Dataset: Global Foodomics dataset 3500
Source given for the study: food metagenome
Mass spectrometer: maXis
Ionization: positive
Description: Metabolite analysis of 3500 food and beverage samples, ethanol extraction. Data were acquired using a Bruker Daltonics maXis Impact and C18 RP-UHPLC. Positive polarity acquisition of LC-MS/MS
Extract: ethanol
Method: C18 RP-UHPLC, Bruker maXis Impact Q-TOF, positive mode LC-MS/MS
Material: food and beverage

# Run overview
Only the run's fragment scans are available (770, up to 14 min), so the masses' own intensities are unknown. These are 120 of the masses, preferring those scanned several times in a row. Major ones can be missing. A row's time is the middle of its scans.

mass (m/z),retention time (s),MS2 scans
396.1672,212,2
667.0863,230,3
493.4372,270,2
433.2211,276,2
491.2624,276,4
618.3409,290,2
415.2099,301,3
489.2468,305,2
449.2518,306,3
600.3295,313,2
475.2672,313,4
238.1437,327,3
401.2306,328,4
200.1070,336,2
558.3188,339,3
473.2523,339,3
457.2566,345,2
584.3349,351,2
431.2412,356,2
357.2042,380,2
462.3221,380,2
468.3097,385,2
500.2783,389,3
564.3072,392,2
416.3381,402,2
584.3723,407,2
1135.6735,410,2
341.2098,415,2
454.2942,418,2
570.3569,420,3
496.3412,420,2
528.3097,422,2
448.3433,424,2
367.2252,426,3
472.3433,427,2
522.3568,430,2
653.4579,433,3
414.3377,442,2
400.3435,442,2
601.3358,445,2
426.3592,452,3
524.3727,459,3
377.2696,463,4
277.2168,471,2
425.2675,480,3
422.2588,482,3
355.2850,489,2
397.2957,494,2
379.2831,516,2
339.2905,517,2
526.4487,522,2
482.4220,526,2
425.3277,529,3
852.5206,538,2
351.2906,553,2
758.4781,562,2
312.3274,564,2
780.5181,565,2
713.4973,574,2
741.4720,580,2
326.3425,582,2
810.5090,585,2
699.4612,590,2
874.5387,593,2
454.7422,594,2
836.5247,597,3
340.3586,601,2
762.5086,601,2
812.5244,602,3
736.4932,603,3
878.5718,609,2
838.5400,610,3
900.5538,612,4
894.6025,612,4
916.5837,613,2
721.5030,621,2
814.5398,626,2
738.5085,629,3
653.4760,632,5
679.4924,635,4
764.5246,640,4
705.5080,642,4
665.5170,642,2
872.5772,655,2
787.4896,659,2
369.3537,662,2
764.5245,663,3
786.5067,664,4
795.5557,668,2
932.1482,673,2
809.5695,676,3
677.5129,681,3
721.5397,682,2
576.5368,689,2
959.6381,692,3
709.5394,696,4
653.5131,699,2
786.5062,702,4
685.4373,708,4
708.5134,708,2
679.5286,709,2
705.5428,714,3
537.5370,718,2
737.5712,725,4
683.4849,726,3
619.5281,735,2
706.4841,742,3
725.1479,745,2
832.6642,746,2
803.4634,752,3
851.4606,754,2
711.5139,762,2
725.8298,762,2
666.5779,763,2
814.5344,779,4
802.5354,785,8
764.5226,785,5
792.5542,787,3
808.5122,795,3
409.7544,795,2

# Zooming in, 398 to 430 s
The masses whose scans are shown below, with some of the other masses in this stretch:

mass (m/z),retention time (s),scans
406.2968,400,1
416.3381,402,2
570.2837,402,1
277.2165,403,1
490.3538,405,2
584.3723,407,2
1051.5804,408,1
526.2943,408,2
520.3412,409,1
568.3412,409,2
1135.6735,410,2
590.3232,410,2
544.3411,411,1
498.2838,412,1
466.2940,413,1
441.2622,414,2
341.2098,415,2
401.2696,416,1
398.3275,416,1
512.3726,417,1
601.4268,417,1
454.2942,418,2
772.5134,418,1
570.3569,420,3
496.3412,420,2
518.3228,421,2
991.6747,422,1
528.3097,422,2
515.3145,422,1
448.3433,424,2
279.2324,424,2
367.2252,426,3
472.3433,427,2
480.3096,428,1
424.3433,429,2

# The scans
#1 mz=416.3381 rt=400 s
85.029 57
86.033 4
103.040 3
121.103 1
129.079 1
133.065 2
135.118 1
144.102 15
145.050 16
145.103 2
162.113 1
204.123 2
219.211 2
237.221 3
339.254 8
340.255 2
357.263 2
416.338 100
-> CAR 16:0;O, C23H45NO5, [M+H]+; acylcarnitine by its class-specific fragments.
Peak formulas, by exact mass: 85.029 = C4H5O2+ | 103.040 = C4H7O3+ | 144.102 = C7H14NO2+ | 145.050 = C6H9O4+ | 237.221 = C16H29O+ | 339.254 = C20H35O4+ | 416.338 = precursor

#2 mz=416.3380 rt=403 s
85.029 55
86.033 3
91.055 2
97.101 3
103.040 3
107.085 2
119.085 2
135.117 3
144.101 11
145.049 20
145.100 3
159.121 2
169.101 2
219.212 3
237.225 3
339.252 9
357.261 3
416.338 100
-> acylcarnitine; CAR 16:0;O; C23H45NO5; [M+H]+.
Peak formulas, by exact mass: 85.029 = C4H5O2+ | 91.055 = C7H7+ | 97.101 = C7H13+ | 103.040 = C4H7O3+ | 107.085 = C8H11+ | 135.117 = C10H15+ | 169.101 = C13H13+ | 219.212 = C16H27+ | 416.338 = precursor

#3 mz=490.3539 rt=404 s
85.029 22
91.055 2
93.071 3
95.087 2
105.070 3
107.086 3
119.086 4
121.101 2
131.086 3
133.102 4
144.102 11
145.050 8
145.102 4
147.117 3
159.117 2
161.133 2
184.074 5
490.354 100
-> Ion formula C29H48NO5+; adduct and structure open.
Peak formulas, by exact mass: 85.029 = C4H5O2+ | 91.055 = C7H7+ | 93.071 = C7H9+ | 95.087 = C7H11+ | 105.070 = C8H9+ | 107.086 = C8H11+ | 119.086 = C9H11+ | 121.101 = C9H13+ | 131.086 = C10H11+ | 133.102 = C10H13+ | 144.102 = C7H14NO2+ | 145.050 = C6H9O4+ | 145.102 = C11H13+ | 147.117 = C11H15+ | 159.117 = C12H15+ | 161.133 = C12H17+ | 490.354 = precursor

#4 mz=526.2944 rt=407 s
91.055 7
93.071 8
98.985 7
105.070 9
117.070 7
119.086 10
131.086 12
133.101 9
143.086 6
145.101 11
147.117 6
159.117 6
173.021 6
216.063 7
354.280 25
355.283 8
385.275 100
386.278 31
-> [M+H]+ of LPE 22:6, C27H44NO7P (rule-based lipid annotation).
Peak formulas, by exact mass: 91.055 = C7H7+ | 93.071 = C7H9+ | 98.985 = H4O4P+ | 105.070 = C8H9+ | 117.070 = C9H9+ | 119.086 = C9H11+ | 131.086 = C10H11+ | 133.101 = C10H13+ | 143.086 = C11H11+ | 145.101 = C11H13+ | 147.117 = C11H15+ | 159.117 = C12H15+ | 173.021 = C3H10O6P+ | 216.063 = C5H15NO6P+ | 354.280 = C24H36NO+ | 385.275 = C25H37O3+

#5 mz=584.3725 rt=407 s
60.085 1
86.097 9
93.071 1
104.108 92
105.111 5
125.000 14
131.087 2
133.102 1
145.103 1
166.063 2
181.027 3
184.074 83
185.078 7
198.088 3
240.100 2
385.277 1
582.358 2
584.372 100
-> Lipid: LPC 23:5 (C31H54NO7P, [M+H]+).
Peak formulas, by exact mass: 86.097 = C5H12N+ | 104.108 = C5H14NO+ | 125.000 = C2H6O4P+ | 584.372 = precursor

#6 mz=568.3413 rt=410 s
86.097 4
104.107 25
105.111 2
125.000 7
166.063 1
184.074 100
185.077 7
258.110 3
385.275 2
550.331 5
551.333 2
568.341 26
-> lysophosphatidylcholine; LPC 22:6; C30H50NO7P; [M+H]+.
Peak formulas, by exact mass: 86.097 = C5H12N+ | 104.107 = C5H14NO+ | 125.000 = C2H6O4P+ | 550.331 = C30H49NO6P+ (loss of H2O) | 568.341 = precursor

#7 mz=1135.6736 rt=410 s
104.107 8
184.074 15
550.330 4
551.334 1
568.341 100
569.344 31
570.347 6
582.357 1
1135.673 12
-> Appears at about the same time as scan 6, and together they fit one molecule, C30H50NO7P, as [M+H]+ there and [2M+H]+ here. That would make the ion C60H101N2O14P2+.

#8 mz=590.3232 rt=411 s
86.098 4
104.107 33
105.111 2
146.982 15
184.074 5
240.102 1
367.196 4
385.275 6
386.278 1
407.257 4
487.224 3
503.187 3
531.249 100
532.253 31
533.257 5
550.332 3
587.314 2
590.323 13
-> Appears at about the same time as scan 6, and together they fit one molecule, C30H50NO7P, as [M+H]+ there and [M+Na]+ here. A weak lead: LPC 22:6, C30H50NO7P, [M+Na]+.
Peak formulas, by exact mass: 104.107 = C5H14NO+ | 146.982 = C2H5NaO4P+ | 385.275 = C25H37O3+ | 531.249 = C27H41NaO7P+ (loss of C3H9N) | 590.323 = precursor

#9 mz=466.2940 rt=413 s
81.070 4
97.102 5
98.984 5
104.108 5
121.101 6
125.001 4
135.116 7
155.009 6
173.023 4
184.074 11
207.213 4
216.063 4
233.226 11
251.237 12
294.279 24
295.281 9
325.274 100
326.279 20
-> Ion formula C22H45NO7P+; adduct and structure open. Class: Glycerophospholipids.
Peak formulas, by exact mass: 81.070 = C6H9+ | 97.102 = C7H13+ | 98.984 = H4O4P+ | 104.108 = C5H14NO+ | 121.101 = C9H13+ | 125.001 = C2H6O4P+ | 135.116 = C10H15+ | 216.063 = C5H15NO6P+ | 233.226 = C17H29+ | 251.237 = C17H31O+ | 294.279 = C19H36NO+ | 325.274 = C20H37O3+

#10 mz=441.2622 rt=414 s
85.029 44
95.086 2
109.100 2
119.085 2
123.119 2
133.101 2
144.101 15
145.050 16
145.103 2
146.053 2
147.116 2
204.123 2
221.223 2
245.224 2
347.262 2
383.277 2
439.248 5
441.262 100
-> Small ions: 133.101 C10H13+, 95.086 C7H11+. No confident formula. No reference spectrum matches.

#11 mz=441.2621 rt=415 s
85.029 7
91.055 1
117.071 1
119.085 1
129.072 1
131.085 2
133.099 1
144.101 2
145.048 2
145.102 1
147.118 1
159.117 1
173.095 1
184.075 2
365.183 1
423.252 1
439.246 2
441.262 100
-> Best ion formula, uncertain: C25H38NaO5+.
Peak formulas, by exact mass: 85.029 = C4H5O2+ | 91.055 = C7H7+ | 119.085 = C9H11+ | 145.048 = C4H10NaO4+ | 145.102 = C11H13+ | 147.118 = C11H15+ | 159.117 = C12H15+ | 173.095 = C10H14NaO+ | 423.252 = C25H36NaO4+ (loss of H2O) | 441.262 = precursor

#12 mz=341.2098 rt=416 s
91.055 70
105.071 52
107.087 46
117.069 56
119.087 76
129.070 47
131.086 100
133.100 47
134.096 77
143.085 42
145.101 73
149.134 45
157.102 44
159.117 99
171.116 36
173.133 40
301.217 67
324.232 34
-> Best ion formula, uncertain: C20H30NaO3+.
Peak formulas, by exact mass: 91.055 = C7H7+ | 105.071 = C8H9+ | 107.087 = C8H11+ | 117.069 = C9H9+ | 119.087 = C9H11+ | 129.070 = C10H9+ | 131.086 = C10H11+ | 143.085 = C11H11+ | 145.101 = C11H13+ | 157.102 = C12H13+ | 159.117 = C12H15+ | 173.133 = C13H17+ | 301.217 = C20H29O2+ (loss of HNaO)

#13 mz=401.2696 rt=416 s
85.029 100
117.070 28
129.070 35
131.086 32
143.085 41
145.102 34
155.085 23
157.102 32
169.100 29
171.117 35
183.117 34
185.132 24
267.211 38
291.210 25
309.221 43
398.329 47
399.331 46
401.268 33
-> Best ion formula, uncertain: C25H37O4+.
Ranked candidates for C25H36O4 [M+H]+: CC=C1CCC2C3CC=C4CC(OC(C)=O)CC(OC(C)=O)C4(C)C3CCC12C 21% | CC=C1C(OC(C)=O)CC2C3CC=C4CC(OC(C)=O)CCC4(C)C3CCC12C 15% | CC=C1CCC2C3CC=C4CC(OC(C)=O)CCC4(C)C3CC(OC(C)=O)C12C 10% | Neocyclocitrinol C, CC(=CC(O)C(C)O)C1CCC2C3=CC(=O)C4CC(=CCC(O)C4)C3CCC12C 3% | none of these 51%
Peak formulas, by exact mass: 85.029 = C4H5O2+ | 117.070 = C9H9+ | 129.070 = C10H9+ | 131.086 = C10H11+ | 143.085 = C11H11+ | 145.102 = C11H13+ | 155.085 = C12H11+ | 157.102 = C12H13+ | 171.117 = C13H15+ | 183.117 = C14H15+ | 185.132 = C14H17+ | 267.211 = C20H27+ | 401.268 = precursor

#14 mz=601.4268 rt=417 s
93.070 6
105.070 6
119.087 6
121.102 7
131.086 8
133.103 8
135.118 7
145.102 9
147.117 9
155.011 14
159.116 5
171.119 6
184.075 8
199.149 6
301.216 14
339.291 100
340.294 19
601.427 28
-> Ion formula C40H57O4+; adduct and structure open.
Peak formulas, by exact mass: 93.070 = C7H9+ | 105.070 = C8H9+ | 121.102 = C9H13+ | 131.086 = C10H11+ | 133.103 = C10H13+ | 135.118 = C10H15+ | 145.102 = C11H13+ | 147.117 = C11H15+ | 199.149 = C15H19+ | 301.216 = C20H29O2+ | 339.291 = C21H39O3+ | 601.427 = precursor

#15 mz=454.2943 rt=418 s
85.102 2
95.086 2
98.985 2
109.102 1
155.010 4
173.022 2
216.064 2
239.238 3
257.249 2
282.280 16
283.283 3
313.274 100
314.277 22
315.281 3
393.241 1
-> lysophosphatidylethanolamine; LPE 16:0; C21H44NO7P; [M+H]+.
Peak formulas, by exact mass: 282.280 = C18H36NO+ | 313.274 = C19H37O3+

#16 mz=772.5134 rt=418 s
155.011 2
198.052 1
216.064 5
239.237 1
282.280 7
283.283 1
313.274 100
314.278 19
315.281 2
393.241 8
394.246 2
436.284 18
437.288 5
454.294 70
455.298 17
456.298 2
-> Best ion formula, uncertain: C41H75NO10P+.
Peak formulas, by exact mass: 216.064 = C5H15NO6P+ | 282.280 = C18H36NO+ | 313.274 = C19H37O3+ | 393.241 = C19H38O6P+ | 436.284 = C21H43NO6P+ | 454.294 = C21H45NO7P+

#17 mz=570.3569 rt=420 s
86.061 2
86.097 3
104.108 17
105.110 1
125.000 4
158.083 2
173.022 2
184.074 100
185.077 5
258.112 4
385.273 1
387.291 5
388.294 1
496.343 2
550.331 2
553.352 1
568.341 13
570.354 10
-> lysophosphatidylcholine; LPC 22:5; C30H52NO7P; [M+H]+. Double-bond position and branching are not determined.
Peak formulas, by exact mass: 104.108 = C5H14NO+ | 387.291 = C25H39O3+ | 570.354 = precursor

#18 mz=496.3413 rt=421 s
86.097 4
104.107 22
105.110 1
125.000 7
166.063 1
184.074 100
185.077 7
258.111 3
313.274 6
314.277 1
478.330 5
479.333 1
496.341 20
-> Level 3: LPC 16:0 | C24H50NO7P | [M+H]+.
Peak formulas, by exact mass: 86.097 = C5H12N+ | 104.107 = C5H14NO+ | 125.000 = C2H6O4P+ | 313.274 = C19H37O3+ | 478.330 = C24H49NO6P+ (loss of H2O) | 496.341 = precursor

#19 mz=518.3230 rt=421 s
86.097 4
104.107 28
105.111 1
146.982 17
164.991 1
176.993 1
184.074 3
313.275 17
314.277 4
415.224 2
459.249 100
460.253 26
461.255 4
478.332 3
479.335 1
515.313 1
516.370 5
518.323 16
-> Elutes with scan 18, and together they fit one molecule, C24H50NO7P, as [M+H]+ there and [M+Na]+ here. C24H50NO7P, [M+Na]+: LPC 16:0 or an isomer (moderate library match). Class: lysophosphatidylcholine.
Peak formulas, by exact mass: 86.097 = C5H12N+ | 104.107 = C5H14NO+ | 146.982 = C2H5NaO4P+ | 176.993 = C3H7NaO5P+ | 313.275 = C19H37O3+ | 415.224 = C19H37NaO6P+ | 459.249 = C21H41NaO7P+ (loss of C3H9N) | 518.323 = precursor

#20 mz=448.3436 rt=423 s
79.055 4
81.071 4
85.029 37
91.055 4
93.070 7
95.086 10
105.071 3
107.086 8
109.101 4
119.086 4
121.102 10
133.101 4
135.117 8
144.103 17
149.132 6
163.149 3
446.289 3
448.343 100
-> CAR 20:4, C27H45NO4, [M+H]+; acylcarnitine by its class-specific fragments.
Peak formulas, by exact mass: 79.055 = C6H7+ | 81.071 = C6H9+ | 85.029 = C4H5O2+ | 91.055 = C7H7+ | 93.070 = C7H9+ | 95.086 = C7H11+ | 105.071 = C8H9+ | 107.086 = C8H11+ | 109.101 = C8H13+ | 119.086 = C9H11+ | 121.102 = C9H13+ | 135.117 = C10H15+ | 144.103 = C7H14NO2+ | 149.132 = C11H17+ | 163.149 = C12H19+ | 448.343 = precursor

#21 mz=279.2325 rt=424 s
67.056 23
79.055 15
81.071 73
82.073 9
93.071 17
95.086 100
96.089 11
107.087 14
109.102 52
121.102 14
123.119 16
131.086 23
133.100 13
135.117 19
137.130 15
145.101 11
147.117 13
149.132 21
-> Ion formula C18H31O2+; adduct and structure open. Class: Fatty Acyls. This scan alone may not settle the call.
Peak formulas, by exact mass: 79.055 = C6H7+ | 93.071 = C7H9+ | 95.086 = C7H11+ | 107.087 = C8H11+ | 109.102 = C8H13+ | 121.102 = C9H13+ | 131.086 = C10H11+ | 135.117 = C10H15+ | 145.101 = C11H13+ | 147.117 = C11H15+ | 149.132 = C11H17+

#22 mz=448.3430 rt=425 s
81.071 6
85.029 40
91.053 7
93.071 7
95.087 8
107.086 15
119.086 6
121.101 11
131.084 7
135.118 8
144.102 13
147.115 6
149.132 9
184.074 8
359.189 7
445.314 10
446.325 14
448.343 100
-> Best ion formula, uncertain: C27H46NO4+. Class: Fatty Acyls. This scan alone may not settle the call.
Peak formulas, by exact mass: 85.029 = C4H5O2+ | 93.071 = C7H9+ | 107.086 = C8H11+ | 119.086 = C9H11+ | 121.101 = C9H13+ | 135.118 = C10H15+ | 144.102 = C7H14NO2+ | 448.343 = precursor

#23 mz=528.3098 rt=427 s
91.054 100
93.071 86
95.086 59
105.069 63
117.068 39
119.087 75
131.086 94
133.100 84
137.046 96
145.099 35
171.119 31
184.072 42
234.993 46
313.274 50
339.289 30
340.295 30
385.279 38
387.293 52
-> Best ion formula, uncertain: C27H47NO7P+.

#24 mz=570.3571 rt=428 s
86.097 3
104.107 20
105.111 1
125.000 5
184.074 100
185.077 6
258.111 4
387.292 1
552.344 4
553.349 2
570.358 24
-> lysophosphatidylcholine; LPC 22:5; C30H52NO7P; [M+H]+.
Peak formulas, by exact mass: 104.107 = C5H14NO+ | 125.000 = C2H6O4P+ | 570.358 = precursor

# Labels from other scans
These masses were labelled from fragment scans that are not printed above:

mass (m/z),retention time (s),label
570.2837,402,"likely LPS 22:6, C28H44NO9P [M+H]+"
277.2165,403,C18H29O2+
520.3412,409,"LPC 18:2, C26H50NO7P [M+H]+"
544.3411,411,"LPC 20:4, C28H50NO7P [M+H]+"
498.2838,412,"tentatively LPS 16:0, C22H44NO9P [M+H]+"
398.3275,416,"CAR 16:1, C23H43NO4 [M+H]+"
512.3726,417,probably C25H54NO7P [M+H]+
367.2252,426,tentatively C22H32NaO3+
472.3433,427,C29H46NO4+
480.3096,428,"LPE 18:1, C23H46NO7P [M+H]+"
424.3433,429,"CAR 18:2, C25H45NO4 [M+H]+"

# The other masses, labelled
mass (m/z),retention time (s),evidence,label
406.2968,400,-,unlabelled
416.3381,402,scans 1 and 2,"CAR 16:0;O, C23H45NO5 [M+H]+"
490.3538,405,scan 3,C29H48NO5+
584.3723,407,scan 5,"LPC 23:5, C31H54NO7P [M+H]+"
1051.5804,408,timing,probably [2M+H]+ of the molecule that gives 526.2943 (LPE 22:6)
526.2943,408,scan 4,"LPE 22:6, C27H44NO7P [M+H]+"
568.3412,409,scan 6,"LPC 22:6, C30H50NO7P [M+H]+"
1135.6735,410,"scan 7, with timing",probably [2M+H]+ of the molecule that gives 568.3412 (LPC 22:6)
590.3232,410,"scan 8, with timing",probably [M+Na]+ of the molecule that gives 568.3412 (LPC 22:6)
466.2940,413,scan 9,C22H45NO7P+
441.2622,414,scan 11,tentatively C25H38NaO5+
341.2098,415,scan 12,tentatively C20H30NaO3+
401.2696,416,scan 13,tentatively C25H37O4+
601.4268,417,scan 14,C40H57O4+
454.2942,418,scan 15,"LPE 16:0, C21H44NO7P [M+H]+"
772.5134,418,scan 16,tentatively C41H75NO10P+
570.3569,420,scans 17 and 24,"LPC 22:5, C30H52NO7P [M+H]+"
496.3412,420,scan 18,"LPC 16:0, C24H50NO7P [M+H]+"
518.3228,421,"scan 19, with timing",probably [M+Na]+ of the molecule that gives 496.3412 (LPC 16:0)
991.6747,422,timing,probably [2M+H]+ of the molecule that gives 496.3412 (LPC 16:0)
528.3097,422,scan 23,tentatively C27H47NO7P+
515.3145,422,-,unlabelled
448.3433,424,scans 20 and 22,"CAR 20:4, C27H45NO4 [M+H]+"
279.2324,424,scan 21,probably C18H31O2+

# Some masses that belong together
- At 408 s, 2 masses probably come from one molecule, LPE 22:6 (C27H44NO7P): 526.2943 [M+H]+ and 1051.5804 [2M+H]+.
- At 409 s, 3 masses probably come from one molecule, LPC 22:6 (C30H50NO7P): 568.3412 [M+H]+, 590.3232 [M+Na]+ and 1135.6735 [2M+H]+.
- At 420 s, 3 masses probably come from one molecule, LPC 16:0 (C24H50NO7P): 496.3412 [M+H]+, 518.3228 [M+Na]+ and 991.6747 [2M+H]+.